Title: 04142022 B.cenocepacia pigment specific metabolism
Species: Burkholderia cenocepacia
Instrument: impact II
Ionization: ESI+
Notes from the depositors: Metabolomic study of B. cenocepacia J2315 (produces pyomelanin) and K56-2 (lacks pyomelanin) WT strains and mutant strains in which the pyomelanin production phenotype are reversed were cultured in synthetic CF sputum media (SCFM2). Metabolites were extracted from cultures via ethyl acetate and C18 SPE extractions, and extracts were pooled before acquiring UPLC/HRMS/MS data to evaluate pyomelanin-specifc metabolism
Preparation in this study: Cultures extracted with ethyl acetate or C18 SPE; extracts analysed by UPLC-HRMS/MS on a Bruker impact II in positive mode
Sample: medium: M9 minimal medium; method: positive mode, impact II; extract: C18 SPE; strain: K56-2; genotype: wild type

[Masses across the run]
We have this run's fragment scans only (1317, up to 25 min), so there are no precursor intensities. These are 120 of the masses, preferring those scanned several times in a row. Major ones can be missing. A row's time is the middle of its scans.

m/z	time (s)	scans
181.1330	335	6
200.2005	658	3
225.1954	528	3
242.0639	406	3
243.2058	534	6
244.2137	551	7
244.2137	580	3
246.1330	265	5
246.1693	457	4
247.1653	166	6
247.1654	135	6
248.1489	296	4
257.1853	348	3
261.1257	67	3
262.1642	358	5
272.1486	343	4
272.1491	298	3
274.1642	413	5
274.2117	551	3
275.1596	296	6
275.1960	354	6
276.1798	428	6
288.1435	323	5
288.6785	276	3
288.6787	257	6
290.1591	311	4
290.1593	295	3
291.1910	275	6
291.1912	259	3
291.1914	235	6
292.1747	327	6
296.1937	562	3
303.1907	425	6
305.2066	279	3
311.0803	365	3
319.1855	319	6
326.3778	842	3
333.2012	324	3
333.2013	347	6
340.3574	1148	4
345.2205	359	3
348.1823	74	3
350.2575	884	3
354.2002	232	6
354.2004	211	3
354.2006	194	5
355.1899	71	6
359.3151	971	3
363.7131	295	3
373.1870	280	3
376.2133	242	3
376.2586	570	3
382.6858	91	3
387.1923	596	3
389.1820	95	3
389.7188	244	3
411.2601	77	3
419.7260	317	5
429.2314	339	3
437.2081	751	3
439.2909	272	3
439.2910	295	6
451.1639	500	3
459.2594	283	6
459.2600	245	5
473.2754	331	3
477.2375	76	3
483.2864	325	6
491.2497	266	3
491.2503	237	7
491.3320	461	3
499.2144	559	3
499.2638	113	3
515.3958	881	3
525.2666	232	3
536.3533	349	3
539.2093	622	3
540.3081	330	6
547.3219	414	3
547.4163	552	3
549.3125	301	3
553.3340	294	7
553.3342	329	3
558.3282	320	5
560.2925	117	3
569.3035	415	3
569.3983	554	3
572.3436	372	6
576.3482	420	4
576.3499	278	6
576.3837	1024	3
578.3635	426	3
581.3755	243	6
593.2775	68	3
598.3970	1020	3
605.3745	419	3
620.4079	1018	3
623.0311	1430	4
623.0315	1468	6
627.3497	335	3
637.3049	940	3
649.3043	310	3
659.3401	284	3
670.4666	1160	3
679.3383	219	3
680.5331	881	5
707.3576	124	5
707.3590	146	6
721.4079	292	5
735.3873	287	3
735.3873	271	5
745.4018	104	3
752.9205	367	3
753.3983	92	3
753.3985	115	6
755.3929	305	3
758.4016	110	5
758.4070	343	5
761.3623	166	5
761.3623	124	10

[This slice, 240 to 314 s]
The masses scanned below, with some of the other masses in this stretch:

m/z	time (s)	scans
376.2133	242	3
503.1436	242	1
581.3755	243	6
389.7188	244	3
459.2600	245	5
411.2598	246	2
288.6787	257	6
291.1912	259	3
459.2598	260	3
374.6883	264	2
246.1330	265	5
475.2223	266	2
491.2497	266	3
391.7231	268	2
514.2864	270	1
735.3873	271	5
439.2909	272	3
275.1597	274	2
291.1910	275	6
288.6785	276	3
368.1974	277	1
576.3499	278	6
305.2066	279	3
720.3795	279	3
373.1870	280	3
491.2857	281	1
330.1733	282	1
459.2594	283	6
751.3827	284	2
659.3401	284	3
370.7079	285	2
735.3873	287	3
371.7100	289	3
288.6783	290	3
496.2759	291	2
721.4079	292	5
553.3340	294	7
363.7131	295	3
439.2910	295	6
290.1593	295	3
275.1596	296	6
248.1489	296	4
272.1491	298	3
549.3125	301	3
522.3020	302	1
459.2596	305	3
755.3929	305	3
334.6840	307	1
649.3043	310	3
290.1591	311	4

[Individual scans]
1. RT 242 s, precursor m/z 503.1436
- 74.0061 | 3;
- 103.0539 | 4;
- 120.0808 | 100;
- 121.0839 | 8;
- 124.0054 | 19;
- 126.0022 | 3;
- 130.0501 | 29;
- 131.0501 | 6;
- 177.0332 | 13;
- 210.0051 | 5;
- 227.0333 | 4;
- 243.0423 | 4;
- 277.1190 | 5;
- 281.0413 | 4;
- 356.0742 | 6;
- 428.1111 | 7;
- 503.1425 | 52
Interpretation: Small ions: 130.0501 C5H8NO3+, 120.0808 C8H10N+. Often a marker: 120.0808 (phenylalanine immonium); isomers are possible.

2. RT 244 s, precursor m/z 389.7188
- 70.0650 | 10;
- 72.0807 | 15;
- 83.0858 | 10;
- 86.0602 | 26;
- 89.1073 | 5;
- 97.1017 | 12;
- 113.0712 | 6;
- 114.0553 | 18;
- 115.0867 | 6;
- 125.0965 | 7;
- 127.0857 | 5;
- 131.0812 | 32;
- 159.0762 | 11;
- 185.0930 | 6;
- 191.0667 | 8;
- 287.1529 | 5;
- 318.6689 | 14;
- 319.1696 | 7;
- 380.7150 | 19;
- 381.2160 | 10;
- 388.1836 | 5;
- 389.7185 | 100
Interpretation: Small ions: 159.0762 C6H11N2O3+, 125.0965 C8H13O+, 115.0867 C5H11N2O+, 114.0553 C5H8NO2+, 113.0712 C5H9N2O+, 97.1017 C7H13+, 89.1073 C4H13N2+, 86.0602 C4H8NO+, 83.0858 C6H11+, 72.0807 C4H10N+, 70.0650 C4H8N+. Often a marker: 70.0650 (proline immonium); isomers are possible.

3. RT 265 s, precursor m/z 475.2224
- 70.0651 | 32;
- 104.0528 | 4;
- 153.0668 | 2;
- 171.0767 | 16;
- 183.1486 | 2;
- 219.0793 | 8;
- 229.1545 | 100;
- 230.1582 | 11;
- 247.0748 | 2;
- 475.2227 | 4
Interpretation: Ion formula C20H35N4O7S+; adduct and structure open.
Peaks: 70.0651 C4H8N+ | 171.0767 C7H11N2O3+ | 219.0793 C8H15N2O3S+ | 229.1545 C11H21N2O3+ | 475.2227 C20H35N4O7S+ (precursor)

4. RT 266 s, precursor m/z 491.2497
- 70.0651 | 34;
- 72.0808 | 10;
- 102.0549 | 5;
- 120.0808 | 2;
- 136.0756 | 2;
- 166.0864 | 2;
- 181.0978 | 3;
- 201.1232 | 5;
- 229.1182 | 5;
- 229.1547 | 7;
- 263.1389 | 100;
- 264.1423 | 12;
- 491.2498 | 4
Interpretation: Ion formula C24H35N4O7+; adduct and structure open. Class: Carboxylic acids and derivatives.
Peaks: 70.0651 C4H8N+ | 72.0808 C4H10N+ | 102.0549 C4H8NO2+ | 201.1232 C9H17N2O3+ | 229.1182 C10H17N2O4+ | 229.1547 C11H21N2O3+ | 263.1389 C14H19N2O3+ | 491.2498 C24H35N4O7+ (precursor)

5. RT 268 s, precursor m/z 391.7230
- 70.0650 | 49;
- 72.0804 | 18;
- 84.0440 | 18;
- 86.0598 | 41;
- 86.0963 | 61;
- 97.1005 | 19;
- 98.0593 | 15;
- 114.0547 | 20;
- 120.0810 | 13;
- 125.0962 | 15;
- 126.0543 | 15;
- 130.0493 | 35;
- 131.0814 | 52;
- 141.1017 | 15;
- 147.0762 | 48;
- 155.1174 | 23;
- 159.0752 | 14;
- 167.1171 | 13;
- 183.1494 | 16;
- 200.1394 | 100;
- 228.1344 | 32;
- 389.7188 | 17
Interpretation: Small ions: 147.0762 C5H11N2O3+, 130.0493 C5H8NO3+, 125.0962 C8H13O+, 120.0810 C8H10N+, 114.0547 C5H8NO2+, 97.1005 C7H13+, 86.0963 C5H12N+, 86.0598 C4H8NO+, 84.0440 C4H6NO+, 72.0804 C4H10N+, 70.0650 C4H8N+. Often a marker: 86.0963 (leucine or isoleucine immonium), 84.0440 (glutamate or glutamine fragment), 70.0650 (proline immonium); isomers are possible.

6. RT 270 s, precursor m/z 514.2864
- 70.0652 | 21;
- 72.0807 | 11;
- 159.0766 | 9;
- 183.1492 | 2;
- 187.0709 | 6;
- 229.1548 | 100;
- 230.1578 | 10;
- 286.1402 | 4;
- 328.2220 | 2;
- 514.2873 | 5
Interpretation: Likely formula C23H39N5O8 ([M+H]+, ion C23H40N5O8+).
Peaks: 70.0652 C4H8N+ | 72.0807 C4H10N+ | 159.0766 C6H11N2O3+ | 187.0709 C7H11N2O4+ | 229.1548 C11H21N2O3+ | 514.2873 C23H40N5O8+ (precursor)

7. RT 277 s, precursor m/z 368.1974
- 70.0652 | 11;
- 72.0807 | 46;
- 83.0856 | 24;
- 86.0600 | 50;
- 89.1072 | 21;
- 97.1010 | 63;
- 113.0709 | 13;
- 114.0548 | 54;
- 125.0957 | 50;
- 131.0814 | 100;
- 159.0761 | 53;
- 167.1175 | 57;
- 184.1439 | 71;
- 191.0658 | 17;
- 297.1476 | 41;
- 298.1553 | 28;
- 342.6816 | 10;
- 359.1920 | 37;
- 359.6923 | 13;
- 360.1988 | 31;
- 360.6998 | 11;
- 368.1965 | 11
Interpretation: Small ions: 167.1175 C9H15N2O+, 159.0761 C6H11N2O3+, 125.0957 C8H13O+, 114.0548 C5H8NO2+, 113.0709 C5H9N2O+, 97.1010 C7H13+, 89.1072 C4H13N2+, 86.0600 C4H8NO+, 83.0856 C6H11+, 72.0807 C4H10N+, 70.0652 C4H8N+.

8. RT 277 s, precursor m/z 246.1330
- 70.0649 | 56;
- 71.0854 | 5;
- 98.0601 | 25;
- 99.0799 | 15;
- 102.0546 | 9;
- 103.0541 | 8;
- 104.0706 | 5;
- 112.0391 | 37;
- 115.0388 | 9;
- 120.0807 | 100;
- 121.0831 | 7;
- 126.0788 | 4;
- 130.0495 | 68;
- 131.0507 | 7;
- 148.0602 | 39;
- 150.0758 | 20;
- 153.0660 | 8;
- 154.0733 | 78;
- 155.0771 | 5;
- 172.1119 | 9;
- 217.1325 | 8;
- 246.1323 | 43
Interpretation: Tentatively Glu-C6:0, CCCCCC(=O)NC(CCC(=O)O)C(=O)O or a related isomer (C11H19NO5, [M+H]+). Class: Carboxylic acids and derivatives.
Peaks: 70.0649 C4H8N+ | 71.0854 C5H11+ | 98.0601 C5H8NO+ | 99.0799 C6H11O+ | 102.0546 C4H8NO2+ | 103.0541 C8H7+ | 104.0706 C4H10NO2+ | 112.0391 C5H6NO2+ | 115.0388 C5H7O3+ | 120.0807 C8H10N+ | 130.0495 C5H8NO3+ | 148.0602 C5H10NO4+ | 150.0758 C5H12NO4+ | 246.1323 C11H20NO5+ (precursor)
Structure candidates for C11H19NO5 [M+H]+, most likely first: 0.35 Glu-C6:0, CCCCCC(=O)NC(CCC(=O)O)C(=O)O | 0.65 something else

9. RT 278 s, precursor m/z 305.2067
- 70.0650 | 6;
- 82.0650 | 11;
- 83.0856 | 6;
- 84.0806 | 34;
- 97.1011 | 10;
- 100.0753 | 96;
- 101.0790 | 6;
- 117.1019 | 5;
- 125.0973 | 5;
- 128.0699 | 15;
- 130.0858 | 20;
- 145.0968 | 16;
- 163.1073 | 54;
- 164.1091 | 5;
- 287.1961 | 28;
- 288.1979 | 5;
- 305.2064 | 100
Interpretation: Likely formula C14H28N2O5 ([M+H]+, ion C14H29N2O5+). Class: Carboxylic acids and derivatives.
Peaks: 70.0650 C4H8N+ | 82.0650 C5H8N+ | 83.0856 C6H11+ | 84.0806 C5H10N+ | 97.1011 C7H13+ | 100.0753 C5H10NO+ | 117.1019 C5H13N2O+ | 128.0699 C6H10NO2+ | 130.0858 C6H12NO2+ | 145.0968 C6H13N2O2+ | 163.1073 C6H15N2O3+ | 287.1961 C14H27N2O4+ | 305.2064 C14H29N2O5+ (precursor)

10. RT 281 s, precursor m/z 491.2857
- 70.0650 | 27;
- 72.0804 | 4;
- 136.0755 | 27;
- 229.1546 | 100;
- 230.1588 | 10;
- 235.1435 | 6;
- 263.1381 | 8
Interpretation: Ion formula C25H39N4O6+; adduct and structure open. Class: Carboxylic acids and derivatives.
Peaks: 70.0650 C4H8N+ | 136.0755 C8H10NO+ | 229.1546 C11H21N2O3+ | 235.1435 C13H19N2O2+ | 263.1381 C14H19N2O3+

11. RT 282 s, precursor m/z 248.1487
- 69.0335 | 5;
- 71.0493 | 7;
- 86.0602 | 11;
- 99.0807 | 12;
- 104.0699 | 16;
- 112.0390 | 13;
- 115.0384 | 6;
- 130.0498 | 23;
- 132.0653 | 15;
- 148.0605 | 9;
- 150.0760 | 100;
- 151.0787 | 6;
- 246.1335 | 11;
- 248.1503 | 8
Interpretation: Likely formula C11H21NO5 ([M+H]+, ion C11H22NO5+).
Peaks: 69.0335 C4H5O+ | 71.0493 C4H7O+ | 86.0602 C4H8NO+ | 99.0807 C6H11O+ | 104.0699 C4H10NO2+ | 112.0390 C5H6NO2+ | 115.0384 C5H7O3+ | 130.0498 C5H8NO3+ | 132.0653 C5H10NO3+ | 148.0605 C5H10NO4+ | 150.0760 C5H12NO4+ | 248.1503 C11H22NO5+ (precursor)

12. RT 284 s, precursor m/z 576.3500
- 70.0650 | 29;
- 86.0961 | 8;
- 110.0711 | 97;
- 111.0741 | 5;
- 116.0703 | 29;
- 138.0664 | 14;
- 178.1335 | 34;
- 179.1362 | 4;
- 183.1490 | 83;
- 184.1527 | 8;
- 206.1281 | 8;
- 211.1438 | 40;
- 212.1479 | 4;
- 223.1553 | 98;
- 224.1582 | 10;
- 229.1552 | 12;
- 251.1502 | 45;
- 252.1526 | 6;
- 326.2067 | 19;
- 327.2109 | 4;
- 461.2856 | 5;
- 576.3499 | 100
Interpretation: Likely formula C28H45N7O6 ([M+H]+, ion C28H46N7O6+). Class: Polypeptides.
Peaks: 70.0650 C4H8N+ | 86.0961 C5H12N+ | 110.0711 C5H8N3+ | 116.0703 C5H10NO2+ | 138.0664 C6H8N3O+ | 178.1335 C10H16N3+ | 183.1490 C10H19N2O+ | 206.1281 C11H16N3O+ | 211.1438 C11H19N2O2+ | 223.1553 C11H19N4O+ | 229.1552 C11H21N2O3+ | 251.1502 C12H19N4O2+ | 326.2067 C16H28N3O4+ | 461.2856 C23H37N6O4+ | 576.3499 C28H46N7O6+ (precursor)

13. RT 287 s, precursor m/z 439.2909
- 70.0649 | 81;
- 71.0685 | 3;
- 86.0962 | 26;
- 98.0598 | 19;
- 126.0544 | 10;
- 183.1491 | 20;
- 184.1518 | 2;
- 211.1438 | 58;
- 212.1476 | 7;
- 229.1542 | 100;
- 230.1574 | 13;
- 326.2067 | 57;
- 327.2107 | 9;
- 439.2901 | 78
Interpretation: Likely formula C22H38N4O5 ([M+H]+, ion C22H39N4O5+). Class: Polypeptides.
Peaks: 70.0649 C4H8N+ | 86.0962 C5H12N+ | 98.0598 C5H8NO+ | 126.0544 C6H8NO2+ | 183.1491 C10H19N2O+ | 211.1438 C11H19N2O2+ | 229.1542 C11H21N2O3+ | 326.2067 C16H28N3O4+ | 439.2901 C22H39N4O5+ (precursor)
Structure candidates for C22H38N4O5 [M+H]+, most likely first: 0.04 CC(C)CC(N)C(=O)N1CCCC1C(=O)N1CCCC1C(=O)NC(CC(C)C)C(=O)O | 0.04 CCC(C)C(NC(=O)C1CCCN1C(=O)C1CCCN1C(=O)C(N)CC(C)C)C(=O)O (in silico) | 0.03 CCC(C)C(N)C(=O)N1CCCC1C(=O)N1CCCC1C(=O)NC(C(=O)O)C(C)CC (in silico) | 0.03 CCC(C)C(N)C(=O)N1CCCC1C(=O)N1CCCC1C(=O)NC(CC(C)C)C(=O)O (in silico) | 0.86 something else

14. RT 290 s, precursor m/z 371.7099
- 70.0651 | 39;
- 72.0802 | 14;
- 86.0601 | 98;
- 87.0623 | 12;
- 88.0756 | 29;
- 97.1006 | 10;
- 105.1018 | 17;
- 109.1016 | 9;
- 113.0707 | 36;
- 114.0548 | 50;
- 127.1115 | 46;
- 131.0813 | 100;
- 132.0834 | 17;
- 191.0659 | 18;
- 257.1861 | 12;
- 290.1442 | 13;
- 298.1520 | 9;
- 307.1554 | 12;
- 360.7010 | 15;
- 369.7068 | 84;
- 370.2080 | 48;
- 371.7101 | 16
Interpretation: Small ions: 127.1115 C8H15O+, 114.0548 C5H8NO2+, 113.0707 C5H9N2O+, 109.1016 C8H13+, 105.1018 C4H13N2O+, 97.1006 C7H13+, 88.0756 C4H10NO+, 86.0601 C4H8NO+, 72.0802 C4H10N+, 70.0651 C4H8N+. Often a marker: 70.0651 (proline immonium); isomers are possible.

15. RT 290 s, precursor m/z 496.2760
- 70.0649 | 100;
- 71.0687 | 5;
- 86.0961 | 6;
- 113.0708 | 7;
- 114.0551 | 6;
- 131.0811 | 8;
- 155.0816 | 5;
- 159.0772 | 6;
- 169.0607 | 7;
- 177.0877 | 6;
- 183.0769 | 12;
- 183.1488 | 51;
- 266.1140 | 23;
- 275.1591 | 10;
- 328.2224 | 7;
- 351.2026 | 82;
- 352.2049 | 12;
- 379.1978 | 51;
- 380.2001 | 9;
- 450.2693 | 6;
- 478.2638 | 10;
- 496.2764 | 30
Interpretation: Likely formula C23H37N5O7 ([M+H]+, ion C23H38N5O7+). Class: Polypeptides.
Peaks: 70.0649 C4H8N+ | 86.0961 C5H12N+ | 113.0708 C5H9N2O+ | 114.0551 C5H8NO2+ | 155.0816 C7H11N2O2+ | 159.0772 C6H11N2O3+ | 169.0607 C7H9N2O3+ | 177.0877 C6H13N2O4+ | 183.0769 C8H11N2O3+ | 183.1488 C10H19N2O+ | 266.1140 C12H16N3O4+ | 275.1591 C12H23N2O5+ | 328.2224 C16H30N3O4+ | 351.2026 C17H27N4O4+ | 379.1978 C18H27N4O5+ | 450.2693 C22H36N5O5+ | 496.2764 C23H38N5O7+ (precursor)
Structure candidates for C23H37N5O7 [M+H]+, most likely first: 0.08 CCC(C)C(NC(=O)C1CCCN1C(=O)CNC(=O)C1CCC(=O)N1)C(=O)NC(C(=O)O)C(C)C (in silico) | 0.06 CC(C)CC(NC(=O)C1CCCN1C(=O)CNC(=O)C1CCC(=O)N1)C(=O)NC(C(=O)O)C(C)C (in silico) | 0.86 something else

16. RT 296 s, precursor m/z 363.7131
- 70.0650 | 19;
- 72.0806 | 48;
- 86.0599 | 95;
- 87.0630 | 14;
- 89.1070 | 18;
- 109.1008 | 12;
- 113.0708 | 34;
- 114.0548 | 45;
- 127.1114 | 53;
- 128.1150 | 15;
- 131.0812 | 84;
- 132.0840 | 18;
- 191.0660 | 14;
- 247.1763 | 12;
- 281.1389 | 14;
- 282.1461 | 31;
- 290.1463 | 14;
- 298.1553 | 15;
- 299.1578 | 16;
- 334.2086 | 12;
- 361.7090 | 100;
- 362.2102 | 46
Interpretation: Small ions: 127.1114 C8H15O+, 114.0548 C5H8NO2+, 113.0708 C5H9N2O+, 109.1008 C8H13+, 89.1070 C4H13N2+, 86.0599 C4H8NO+, 72.0806 C4H10N+, 70.0650 C4H8N+. Often a marker: 70.0650 (proline immonium); isomers are possible.

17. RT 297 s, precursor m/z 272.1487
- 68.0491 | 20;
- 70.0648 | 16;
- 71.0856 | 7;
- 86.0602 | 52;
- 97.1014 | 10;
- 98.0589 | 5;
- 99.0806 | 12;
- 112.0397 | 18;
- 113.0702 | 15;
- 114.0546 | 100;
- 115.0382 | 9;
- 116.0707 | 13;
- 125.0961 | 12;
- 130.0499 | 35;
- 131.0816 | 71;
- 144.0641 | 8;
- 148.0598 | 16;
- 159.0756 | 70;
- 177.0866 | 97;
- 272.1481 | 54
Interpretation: Ion formula C13H22NO5+; adduct and structure open. Another ion of the same compound would help confirm this.
Peaks: 68.0491 C4H6N+ | 70.0648 C4H8N+ | 71.0856 C5H11+ | 86.0602 C4H8NO+ | 97.1014 C7H13+ | 99.0806 C6H11O+ | 112.0397 C5H6NO2+ | 114.0546 C5H8NO2+ | 115.0382 C5H7O3+ | 116.0707 C5H10NO2+ | 125.0961 C8H13O+ | 130.0499 C5H8NO3+ | 148.0598 C5H10NO4+ | 272.1481 C13H22NO5+ (precursor)

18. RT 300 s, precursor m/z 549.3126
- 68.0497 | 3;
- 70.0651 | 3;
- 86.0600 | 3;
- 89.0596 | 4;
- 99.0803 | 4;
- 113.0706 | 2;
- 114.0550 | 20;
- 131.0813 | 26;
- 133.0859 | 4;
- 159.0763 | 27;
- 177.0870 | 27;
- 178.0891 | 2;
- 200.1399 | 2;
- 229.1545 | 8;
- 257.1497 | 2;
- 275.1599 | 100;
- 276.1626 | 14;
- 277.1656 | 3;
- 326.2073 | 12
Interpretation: The ion at 275.1599 would be the monomer if this is a proton-bound dimer. Small ions: 159.0763 C6H11N2O3+, 114.0550 C5H8NO2+. Ranked ion formulas (unconfirmed): C24H45N4O10+ 0.15.

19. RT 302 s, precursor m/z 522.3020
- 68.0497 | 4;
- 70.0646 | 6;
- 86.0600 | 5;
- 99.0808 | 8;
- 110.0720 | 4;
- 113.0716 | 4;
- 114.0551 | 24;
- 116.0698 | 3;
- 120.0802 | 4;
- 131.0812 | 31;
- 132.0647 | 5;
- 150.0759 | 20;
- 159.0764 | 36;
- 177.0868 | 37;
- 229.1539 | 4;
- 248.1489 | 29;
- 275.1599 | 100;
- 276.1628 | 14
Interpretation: Small ions: 159.0764 C6H11N2O3+, 114.0551 C5H8NO2+, 99.0808 C6H11O+, 70.0646 C4H8N+.

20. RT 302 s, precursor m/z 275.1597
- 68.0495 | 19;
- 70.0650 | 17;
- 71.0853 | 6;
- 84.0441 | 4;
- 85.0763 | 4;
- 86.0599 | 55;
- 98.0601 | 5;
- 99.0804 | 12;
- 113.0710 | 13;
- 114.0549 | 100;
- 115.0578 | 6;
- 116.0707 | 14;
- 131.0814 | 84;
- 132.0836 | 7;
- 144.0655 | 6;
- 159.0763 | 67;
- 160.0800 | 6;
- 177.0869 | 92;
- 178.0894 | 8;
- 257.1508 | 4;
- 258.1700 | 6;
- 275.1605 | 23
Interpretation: Ion formula C12H23N2O5+; adduct and structure open. Class: Carboxylic acids and derivatives.
Peaks: 68.0495 C4H6N+ | 70.0650 C4H8N+ | 71.0853 C5H11+ | 86.0599 C4H8NO+ | 98.0601 C5H8NO+ | 99.0804 C6H11O+ | 113.0710 C5H9N2O+ | 114.0549 C5H8NO2+ | 116.0707 C5H10NO2+ | 144.0655 C6H10NO3+ | 159.0763 C6H11N2O3+ | 177.0869 C6H13N2O4+

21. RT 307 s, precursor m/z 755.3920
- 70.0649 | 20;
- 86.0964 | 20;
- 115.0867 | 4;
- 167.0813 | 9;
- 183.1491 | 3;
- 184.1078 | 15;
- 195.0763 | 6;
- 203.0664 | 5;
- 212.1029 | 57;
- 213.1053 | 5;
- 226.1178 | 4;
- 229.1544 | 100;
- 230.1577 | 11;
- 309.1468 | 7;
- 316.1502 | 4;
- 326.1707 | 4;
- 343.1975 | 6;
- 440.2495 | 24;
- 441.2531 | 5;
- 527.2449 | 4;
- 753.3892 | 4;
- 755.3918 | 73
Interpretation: Likely formula C33H54N8O12 ([M+H]+, ion C33H55N8O12+).
Peaks: 70.0649 C4H8N+ | 86.0964 C5H12N+ | 167.0813 C8H11N2O2+ | 184.1078 C8H14N3O2+ | 195.0763 C9H11N2O3+ | 203.0664 C7H11N2O5+ | 212.1029 C9H14N3O3+ | 229.1544 C11H21N2O3+ | 316.1502 C13H22N3O6+ | 326.1707 C15H24N3O5+

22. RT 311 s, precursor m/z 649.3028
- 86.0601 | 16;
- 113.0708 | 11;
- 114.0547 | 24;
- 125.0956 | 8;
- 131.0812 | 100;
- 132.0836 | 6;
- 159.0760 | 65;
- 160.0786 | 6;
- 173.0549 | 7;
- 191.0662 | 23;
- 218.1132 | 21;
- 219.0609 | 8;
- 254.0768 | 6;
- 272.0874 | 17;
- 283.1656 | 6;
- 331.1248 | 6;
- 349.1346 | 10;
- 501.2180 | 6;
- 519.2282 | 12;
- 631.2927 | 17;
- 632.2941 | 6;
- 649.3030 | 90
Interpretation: Likely formula C26H44N6O13 ([M+H]+, ion C26H45N6O13+).
Peaks: 86.0601 C4H8NO+ | 113.0708 C5H9N2O+ | 114.0547 C5H8NO2+ | 125.0956 C8H13O+ | 159.0760 C6H11N2O3+ | 173.0549 C6H9N2O4+ | 191.0662 C6H11N2O5+ | 218.1132 C8H16N3O4+ | 219.0609 C7H11N2O6+ | 254.0768 C10H12N3O5+ | 272.0874 C10H14N3O6+ | 331.1248 C12H19N4O7+ | 501.2180 C21H33N4O10+ | 519.2282 C21H35N4O11+ | 631.2927 C26H43N6O12+ | 649.3030 C26H45N6O13+ (precursor)

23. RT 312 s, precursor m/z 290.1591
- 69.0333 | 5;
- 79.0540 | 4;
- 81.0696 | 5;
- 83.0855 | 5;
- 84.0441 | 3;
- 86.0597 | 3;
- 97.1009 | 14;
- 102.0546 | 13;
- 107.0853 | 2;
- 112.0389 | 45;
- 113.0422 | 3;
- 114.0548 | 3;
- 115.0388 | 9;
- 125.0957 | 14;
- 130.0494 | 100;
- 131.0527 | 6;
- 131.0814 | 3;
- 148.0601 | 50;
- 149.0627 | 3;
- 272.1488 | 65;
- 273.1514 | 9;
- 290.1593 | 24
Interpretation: Likely formula C13H23NO6 ([M+H]+, ion C13H24NO6+). Class: Carboxylic acids and derivatives.
Peaks: 69.0333 C4H5O+ | 79.0540 C6H7+ | 81.0696 C6H9+ | 83.0855 C6H11+ | 97.1009 C7H13+ | 102.0546 C4H8NO2+ | 112.0389 C5H6NO2+ | 115.0388 C5H7O3+ | 125.0957 C8H13O+ | 130.0494 C5H8NO3+ | 148.0601 C5H10NO4+ | 272.1488 C13H22NO5+ | 290.1593 C13H24NO6+ (precursor)
Structure candidates for C13H23NO6 [M+H]+, most likely first: 0.15 2-(3-hydroxyoctanoylamino)pentanedioic acid, CCCCCC(O)CC(=O)NC(CCC(=O)O)C(=O)O (in silico) | 0.03 O=C(O)CCC(NC(=O)CCCCCCCO)C(=O)O (in silico) | 0.82 something else

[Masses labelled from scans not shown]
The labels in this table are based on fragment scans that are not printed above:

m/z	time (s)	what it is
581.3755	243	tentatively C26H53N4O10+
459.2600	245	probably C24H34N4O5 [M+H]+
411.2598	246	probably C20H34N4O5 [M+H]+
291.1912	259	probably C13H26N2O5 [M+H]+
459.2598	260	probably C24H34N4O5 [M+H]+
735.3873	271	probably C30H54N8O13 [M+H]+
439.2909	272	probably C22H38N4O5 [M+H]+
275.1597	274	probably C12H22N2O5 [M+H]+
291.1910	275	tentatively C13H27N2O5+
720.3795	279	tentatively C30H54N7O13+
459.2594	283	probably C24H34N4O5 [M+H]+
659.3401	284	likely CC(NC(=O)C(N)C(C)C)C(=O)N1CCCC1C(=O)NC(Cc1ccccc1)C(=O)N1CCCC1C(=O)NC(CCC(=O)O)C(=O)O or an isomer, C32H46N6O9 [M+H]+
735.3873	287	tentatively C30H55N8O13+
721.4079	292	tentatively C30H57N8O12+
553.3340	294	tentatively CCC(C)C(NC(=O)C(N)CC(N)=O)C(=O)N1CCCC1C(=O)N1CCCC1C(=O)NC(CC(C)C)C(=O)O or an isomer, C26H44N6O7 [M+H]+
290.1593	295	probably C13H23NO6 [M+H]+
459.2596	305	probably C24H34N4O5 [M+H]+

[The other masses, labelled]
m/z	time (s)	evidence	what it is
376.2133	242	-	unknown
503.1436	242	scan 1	unknown
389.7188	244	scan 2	unknown
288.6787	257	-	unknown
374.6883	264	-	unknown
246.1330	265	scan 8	tentatively Glu-C6:0 or an isomer, C11H19NO5 [M+H]+
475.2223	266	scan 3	C20H35N4O7S+
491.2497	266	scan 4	C24H35N4O7+
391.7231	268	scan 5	unknown
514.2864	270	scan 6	probably C23H39N5O8 [M+H]+
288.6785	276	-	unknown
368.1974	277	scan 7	unknown
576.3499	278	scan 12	probably C28H45N7O6 [M+H]+
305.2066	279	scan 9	probably C14H28N2O5 [M+H]+
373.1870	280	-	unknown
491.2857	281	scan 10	C25H39N4O6+
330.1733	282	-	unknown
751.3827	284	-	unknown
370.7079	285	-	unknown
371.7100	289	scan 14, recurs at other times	unknown (perhaps background, or a peak's tail)
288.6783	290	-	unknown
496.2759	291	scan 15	probably C23H37N5O7 [M+H]+
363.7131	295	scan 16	unknown
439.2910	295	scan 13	probably C22H38N4O5 [M+H]+
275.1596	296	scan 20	C12H23N2O5+
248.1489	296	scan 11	probably C11H21NO5 [M+H]+
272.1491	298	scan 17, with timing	probably [M+H-H2O]+ of the molecule that gives 290.1593 (C13H23NO6)
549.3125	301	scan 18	unknown
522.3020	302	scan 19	unknown
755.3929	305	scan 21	probably C33H54N8O12 [M+H]+
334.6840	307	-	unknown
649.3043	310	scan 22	probably C26H44N6O13 [M+H]+
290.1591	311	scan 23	probably C13H23NO6 [M+H]+

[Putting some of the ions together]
- At 295 s, 2 masses probably come from one molecule, C13H23NO6: 290.1593 [M+H]+ and 272.1491 [M+H-H2O]+.